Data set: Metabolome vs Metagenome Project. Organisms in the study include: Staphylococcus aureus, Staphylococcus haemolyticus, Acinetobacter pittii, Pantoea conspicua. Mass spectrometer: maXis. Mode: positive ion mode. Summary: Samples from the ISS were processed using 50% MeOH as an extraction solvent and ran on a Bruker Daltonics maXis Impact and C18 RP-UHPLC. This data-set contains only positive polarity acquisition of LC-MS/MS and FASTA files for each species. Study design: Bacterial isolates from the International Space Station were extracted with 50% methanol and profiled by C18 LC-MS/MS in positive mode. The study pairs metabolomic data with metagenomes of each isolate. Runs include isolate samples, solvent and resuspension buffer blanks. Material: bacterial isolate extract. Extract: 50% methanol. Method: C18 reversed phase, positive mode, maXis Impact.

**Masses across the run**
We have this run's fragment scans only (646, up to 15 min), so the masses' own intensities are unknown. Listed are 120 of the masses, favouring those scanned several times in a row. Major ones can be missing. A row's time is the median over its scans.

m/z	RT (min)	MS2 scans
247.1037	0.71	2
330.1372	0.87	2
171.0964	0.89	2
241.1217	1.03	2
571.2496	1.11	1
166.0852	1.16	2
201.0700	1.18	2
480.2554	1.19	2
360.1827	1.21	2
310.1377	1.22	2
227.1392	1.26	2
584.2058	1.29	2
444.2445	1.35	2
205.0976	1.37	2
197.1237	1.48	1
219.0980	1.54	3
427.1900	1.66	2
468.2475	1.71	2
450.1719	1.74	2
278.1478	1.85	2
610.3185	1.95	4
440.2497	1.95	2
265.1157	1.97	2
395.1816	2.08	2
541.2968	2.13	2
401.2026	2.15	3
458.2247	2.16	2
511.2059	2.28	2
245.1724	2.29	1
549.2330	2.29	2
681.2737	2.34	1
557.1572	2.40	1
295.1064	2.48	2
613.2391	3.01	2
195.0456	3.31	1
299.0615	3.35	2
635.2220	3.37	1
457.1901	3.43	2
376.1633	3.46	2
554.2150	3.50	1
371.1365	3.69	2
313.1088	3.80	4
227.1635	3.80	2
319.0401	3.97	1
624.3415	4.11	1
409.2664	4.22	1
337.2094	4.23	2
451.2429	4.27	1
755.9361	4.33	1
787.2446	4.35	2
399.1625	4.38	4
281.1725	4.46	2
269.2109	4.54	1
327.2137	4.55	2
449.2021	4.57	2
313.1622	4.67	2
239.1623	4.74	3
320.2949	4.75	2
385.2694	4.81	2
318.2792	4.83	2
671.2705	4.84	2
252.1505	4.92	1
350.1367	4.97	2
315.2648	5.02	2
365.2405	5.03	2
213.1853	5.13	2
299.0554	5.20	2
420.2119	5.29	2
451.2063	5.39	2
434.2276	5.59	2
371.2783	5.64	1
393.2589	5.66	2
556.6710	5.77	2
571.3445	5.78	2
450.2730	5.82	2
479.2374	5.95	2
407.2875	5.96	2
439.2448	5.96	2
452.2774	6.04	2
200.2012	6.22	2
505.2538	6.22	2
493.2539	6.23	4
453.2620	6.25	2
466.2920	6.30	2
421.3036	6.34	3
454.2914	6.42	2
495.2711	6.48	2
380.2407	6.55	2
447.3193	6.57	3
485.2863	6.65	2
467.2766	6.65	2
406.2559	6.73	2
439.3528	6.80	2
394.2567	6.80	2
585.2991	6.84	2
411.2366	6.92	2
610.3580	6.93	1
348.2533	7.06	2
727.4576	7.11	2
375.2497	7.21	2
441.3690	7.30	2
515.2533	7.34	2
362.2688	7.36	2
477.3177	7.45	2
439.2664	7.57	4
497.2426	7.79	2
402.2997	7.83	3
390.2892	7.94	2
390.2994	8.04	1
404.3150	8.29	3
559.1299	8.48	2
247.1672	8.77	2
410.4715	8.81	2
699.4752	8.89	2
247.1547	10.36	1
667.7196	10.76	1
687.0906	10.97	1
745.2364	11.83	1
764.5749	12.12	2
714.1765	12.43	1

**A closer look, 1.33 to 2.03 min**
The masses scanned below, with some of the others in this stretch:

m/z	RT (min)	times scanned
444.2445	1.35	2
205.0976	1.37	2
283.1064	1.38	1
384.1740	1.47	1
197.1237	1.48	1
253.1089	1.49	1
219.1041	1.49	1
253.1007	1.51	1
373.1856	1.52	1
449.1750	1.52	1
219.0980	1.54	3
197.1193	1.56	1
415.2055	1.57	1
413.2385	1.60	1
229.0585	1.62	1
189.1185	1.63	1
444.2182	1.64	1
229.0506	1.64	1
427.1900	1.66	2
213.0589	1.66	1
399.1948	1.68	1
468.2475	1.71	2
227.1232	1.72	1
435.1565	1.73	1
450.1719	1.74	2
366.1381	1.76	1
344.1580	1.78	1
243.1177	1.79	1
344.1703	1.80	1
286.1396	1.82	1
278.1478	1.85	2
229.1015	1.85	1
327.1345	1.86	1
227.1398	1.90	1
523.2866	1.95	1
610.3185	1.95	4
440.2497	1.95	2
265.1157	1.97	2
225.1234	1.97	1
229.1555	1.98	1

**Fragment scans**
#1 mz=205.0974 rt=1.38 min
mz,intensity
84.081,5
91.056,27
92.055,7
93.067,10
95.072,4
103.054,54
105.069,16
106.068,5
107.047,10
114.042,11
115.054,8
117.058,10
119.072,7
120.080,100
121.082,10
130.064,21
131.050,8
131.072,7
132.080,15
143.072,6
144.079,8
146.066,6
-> Composition C11H13N2O2+; not identified further.
Assigned peaks: 84.081 = C5H10N+ (loss of C6H3NO2) | 103.054 = C8H7+ (loss of C3H6N2O2) | 115.054 = C9H7+ (loss of C2H6N2O2) | 117.058 = C8H7N+• | 120.080 = C8H10N+ (loss of C3H3NO2) | 132.080 = C9H10N+ (loss of C2H3NO2)

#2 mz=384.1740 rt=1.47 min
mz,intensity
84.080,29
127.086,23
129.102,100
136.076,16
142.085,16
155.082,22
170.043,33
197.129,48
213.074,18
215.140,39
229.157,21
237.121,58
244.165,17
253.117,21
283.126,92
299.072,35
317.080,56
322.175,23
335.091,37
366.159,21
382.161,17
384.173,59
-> Fragments with one fitting formula: 136.076 C8H10NO+, 84.080 C5H10N+. Possible markers: 136.076 (tyrosine immonium), 84.080 (lysine or pipecolate immonium).

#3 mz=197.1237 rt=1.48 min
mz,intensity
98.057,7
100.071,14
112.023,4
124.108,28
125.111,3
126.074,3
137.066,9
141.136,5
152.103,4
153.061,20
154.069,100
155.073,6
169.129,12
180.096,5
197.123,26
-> Mass differences fit CO to 169.129. Candidate ion formulas, none certain: C5H17N4O4+ 0.27.

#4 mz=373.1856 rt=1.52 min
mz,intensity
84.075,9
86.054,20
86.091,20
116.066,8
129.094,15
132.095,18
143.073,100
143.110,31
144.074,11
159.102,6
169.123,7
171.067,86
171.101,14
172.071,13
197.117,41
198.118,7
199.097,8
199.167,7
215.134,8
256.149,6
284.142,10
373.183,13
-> Fragments with one fitting formula: 169.123 C10H17O2+, 159.102 C8H15O3+.

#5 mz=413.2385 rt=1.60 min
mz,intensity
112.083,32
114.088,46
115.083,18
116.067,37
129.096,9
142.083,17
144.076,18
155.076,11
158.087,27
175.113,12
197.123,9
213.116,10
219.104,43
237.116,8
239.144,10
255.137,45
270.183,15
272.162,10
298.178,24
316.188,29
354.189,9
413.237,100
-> Fragments with one fitting formula: 144.076 C5H10N3O2+.

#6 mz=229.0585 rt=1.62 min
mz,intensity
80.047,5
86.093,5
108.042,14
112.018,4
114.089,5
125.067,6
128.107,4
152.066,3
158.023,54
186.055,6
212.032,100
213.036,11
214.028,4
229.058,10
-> Ion formula probably C10H10N2NaO3+.
Candidates for C10H10N2O3 [M+Na]+, with the chance of each: 0.20 2,5-dioxo-1,6,7,8-tetrahydroquinoline-3-carboxamide, NC(=O)c1cc2c([nH]c1=O)CCCC2=O | 0.80 something else
Assigned peaks: 108.042 = C4H7NNaO+ (loss of C6H3NO2) | 212.032 = C10H7NNaO3+ (loss of NH3) | 229.058 = precursor

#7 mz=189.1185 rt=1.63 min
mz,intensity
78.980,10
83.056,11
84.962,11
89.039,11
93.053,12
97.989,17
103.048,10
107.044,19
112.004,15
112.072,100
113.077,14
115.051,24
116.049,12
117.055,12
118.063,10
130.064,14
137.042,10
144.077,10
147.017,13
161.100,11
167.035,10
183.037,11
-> No confident match or formula.

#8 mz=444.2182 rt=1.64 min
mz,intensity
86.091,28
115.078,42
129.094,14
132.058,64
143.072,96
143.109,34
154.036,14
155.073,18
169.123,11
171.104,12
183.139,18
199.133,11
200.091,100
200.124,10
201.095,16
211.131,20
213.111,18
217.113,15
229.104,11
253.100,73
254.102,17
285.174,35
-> Fragments with one fitting formula: 169.123 C10H17O2+.

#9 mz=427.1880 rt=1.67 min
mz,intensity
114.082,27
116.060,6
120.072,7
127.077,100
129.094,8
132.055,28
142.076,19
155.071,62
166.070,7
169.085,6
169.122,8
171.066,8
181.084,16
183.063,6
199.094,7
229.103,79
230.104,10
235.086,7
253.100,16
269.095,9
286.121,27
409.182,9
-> Fragments with one fitting formula: 155.071 C8H11O3+, 132.055 C7H6N3+.

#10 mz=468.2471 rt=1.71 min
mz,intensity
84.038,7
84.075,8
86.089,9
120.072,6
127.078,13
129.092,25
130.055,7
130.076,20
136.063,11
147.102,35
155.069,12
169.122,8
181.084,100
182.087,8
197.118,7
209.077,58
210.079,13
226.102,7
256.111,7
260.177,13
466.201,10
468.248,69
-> Fragments with one fitting formula: 147.102 C7H15O3+, 129.092 C7H13O2+.

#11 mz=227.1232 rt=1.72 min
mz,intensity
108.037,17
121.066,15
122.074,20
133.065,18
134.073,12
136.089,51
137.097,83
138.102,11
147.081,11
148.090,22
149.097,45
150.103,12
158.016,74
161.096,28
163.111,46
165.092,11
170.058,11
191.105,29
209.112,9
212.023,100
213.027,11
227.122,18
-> Fragments with one fitting formula: 149.097 C10H13O+.

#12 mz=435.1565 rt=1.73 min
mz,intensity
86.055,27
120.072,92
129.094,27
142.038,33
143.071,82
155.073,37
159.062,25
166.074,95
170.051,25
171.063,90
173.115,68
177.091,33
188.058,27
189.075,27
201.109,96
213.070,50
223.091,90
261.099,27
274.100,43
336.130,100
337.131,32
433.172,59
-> Fragments with one fitting formula: 143.071 C7H11O3+.

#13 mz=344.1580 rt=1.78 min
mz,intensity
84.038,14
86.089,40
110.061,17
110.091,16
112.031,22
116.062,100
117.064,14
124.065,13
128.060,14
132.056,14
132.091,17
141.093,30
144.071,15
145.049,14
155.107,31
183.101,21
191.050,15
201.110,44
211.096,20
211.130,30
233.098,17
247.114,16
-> Fragments with one fitting formula: 155.107 C9H15O2+, 110.061 C6H8NO+.

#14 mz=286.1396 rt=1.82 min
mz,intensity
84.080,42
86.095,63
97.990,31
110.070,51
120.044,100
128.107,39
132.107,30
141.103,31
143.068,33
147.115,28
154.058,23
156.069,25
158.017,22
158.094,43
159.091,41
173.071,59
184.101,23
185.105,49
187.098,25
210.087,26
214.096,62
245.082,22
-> Fragments with one fitting formula: 86.095 C5H12N+, 84.080 C5H10N+. Possible markers: 86.095 (leucine or isoleucine immonium), 84.080 (lysine or pipecolate immonium). Candidate ion formulas, none certain: C12H20N3O5+ 0.19.

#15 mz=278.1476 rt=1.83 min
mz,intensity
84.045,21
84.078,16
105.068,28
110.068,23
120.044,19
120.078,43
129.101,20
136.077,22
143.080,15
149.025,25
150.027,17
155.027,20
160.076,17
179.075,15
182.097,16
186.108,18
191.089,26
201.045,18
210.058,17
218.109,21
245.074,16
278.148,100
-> Ion formula probably C12H21N3NaO3+.

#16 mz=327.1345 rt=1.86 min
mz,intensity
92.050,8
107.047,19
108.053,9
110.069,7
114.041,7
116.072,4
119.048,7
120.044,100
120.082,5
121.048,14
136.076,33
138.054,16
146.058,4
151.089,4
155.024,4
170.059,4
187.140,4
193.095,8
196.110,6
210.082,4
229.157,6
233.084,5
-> C18H19N2O4+; most likely C18H18N2O4 as [M+H]+. No structure assigned.
Assigned peaks: 92.050 = C6H6N+ | 119.048 = C8H7O+ | 120.044 = C7H6NO+ | 136.076 = C8H10NO+ (loss of C10H9NO3) | 138.054 = C7H8NO2+ (loss of C11H11NO2)

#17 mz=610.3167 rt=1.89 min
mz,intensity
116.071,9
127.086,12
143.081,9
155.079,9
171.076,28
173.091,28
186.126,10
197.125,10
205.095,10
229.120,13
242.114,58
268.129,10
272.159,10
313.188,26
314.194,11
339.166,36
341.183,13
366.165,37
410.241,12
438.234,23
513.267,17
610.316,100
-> Fragments with one fitting formula: 173.091 C7H13N2O3+, 143.081 C6H11N2O2+, 116.071 C5H10NO2+.

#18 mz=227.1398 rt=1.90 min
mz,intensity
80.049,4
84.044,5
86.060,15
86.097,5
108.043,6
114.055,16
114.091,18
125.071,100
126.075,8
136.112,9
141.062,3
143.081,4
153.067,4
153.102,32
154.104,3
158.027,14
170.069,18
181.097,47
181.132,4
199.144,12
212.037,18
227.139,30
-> C11H19N2O3+; most likely C11H18N2O3 as [M+H]+. No structure assigned.
Assigned peaks: 84.044 = C4H6NO+ (loss of C7H13NO2) | 86.060 = C4H8NO+ (loss of C7H11NO2) | 86.097 = C5H12N+ (loss of C6H7NO3) | 114.055 = C5H8NO2+ (loss of C6H11NO) | 114.091 = C6H12NO+ (loss of C5H7NO2) | 125.071 = C6H9N2O+ (loss of C5H10O2) | 136.112 = C9H14N+ (loss of C2H5NO3) | 153.102 = C8H13N2O+ (loss of C3H6O2) | 170.069 = C7H10N2O3+• | 181.097 = C9H13N2O2+ (loss of C2H6O) | 199.144 = C10H19N2O2+ (loss of CO) | 227.139 = precursor

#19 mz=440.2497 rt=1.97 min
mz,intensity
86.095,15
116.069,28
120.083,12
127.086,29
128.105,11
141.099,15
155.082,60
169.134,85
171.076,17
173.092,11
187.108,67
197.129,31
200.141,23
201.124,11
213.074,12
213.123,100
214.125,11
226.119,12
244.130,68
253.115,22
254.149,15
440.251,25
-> Fragments with one fitting formula: 169.134 C9H17N2O+.

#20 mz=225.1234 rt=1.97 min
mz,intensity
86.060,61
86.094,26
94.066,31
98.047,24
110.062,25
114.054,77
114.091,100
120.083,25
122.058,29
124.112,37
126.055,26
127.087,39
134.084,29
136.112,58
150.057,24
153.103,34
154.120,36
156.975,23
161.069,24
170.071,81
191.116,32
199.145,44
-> C11H17N2O3+; most likely C11H16N2O3 as [M+H]+. No structure assigned.

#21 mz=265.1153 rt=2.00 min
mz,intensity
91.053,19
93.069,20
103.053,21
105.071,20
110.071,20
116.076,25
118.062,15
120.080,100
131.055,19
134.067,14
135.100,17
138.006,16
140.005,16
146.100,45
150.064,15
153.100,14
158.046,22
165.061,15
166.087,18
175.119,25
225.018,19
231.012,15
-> Ion formula probably C11H18N2NaO4+. Another ion of the same compound would help confirm this.

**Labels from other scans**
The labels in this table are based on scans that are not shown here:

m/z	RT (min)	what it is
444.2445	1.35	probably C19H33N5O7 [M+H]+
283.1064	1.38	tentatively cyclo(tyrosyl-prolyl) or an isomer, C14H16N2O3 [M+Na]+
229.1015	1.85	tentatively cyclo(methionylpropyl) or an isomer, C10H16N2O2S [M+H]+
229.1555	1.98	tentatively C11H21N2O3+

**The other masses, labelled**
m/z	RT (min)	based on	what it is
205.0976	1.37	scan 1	C11H13N2O2+
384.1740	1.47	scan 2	unassigned
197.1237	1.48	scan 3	unassigned
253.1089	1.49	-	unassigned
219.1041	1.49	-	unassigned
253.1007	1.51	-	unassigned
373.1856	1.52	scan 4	unassigned
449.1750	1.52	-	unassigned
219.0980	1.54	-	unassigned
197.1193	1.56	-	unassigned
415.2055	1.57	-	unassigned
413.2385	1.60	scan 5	unassigned
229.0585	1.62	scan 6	tentatively C10H10N2NaO3+
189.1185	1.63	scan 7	unassigned
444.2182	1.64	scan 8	unassigned
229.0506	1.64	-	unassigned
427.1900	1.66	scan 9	unassigned
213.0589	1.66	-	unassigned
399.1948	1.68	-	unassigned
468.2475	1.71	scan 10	unassigned
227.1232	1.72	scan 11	unassigned
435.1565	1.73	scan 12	unassigned
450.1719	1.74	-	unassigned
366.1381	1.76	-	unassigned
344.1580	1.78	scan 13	unassigned
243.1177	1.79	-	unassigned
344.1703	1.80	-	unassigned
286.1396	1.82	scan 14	unassigned
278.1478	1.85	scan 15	tentatively C12H21N3NaO3+
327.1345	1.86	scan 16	probably C18H18N2O4 [M+H]+
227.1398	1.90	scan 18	probably C11H18N2O3 [M+H]+
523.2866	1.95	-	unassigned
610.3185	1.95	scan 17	unassigned
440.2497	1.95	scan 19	unassigned
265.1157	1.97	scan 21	tentatively C11H18N2NaO4+
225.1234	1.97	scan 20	probably C11H16N2O3 [M+H]+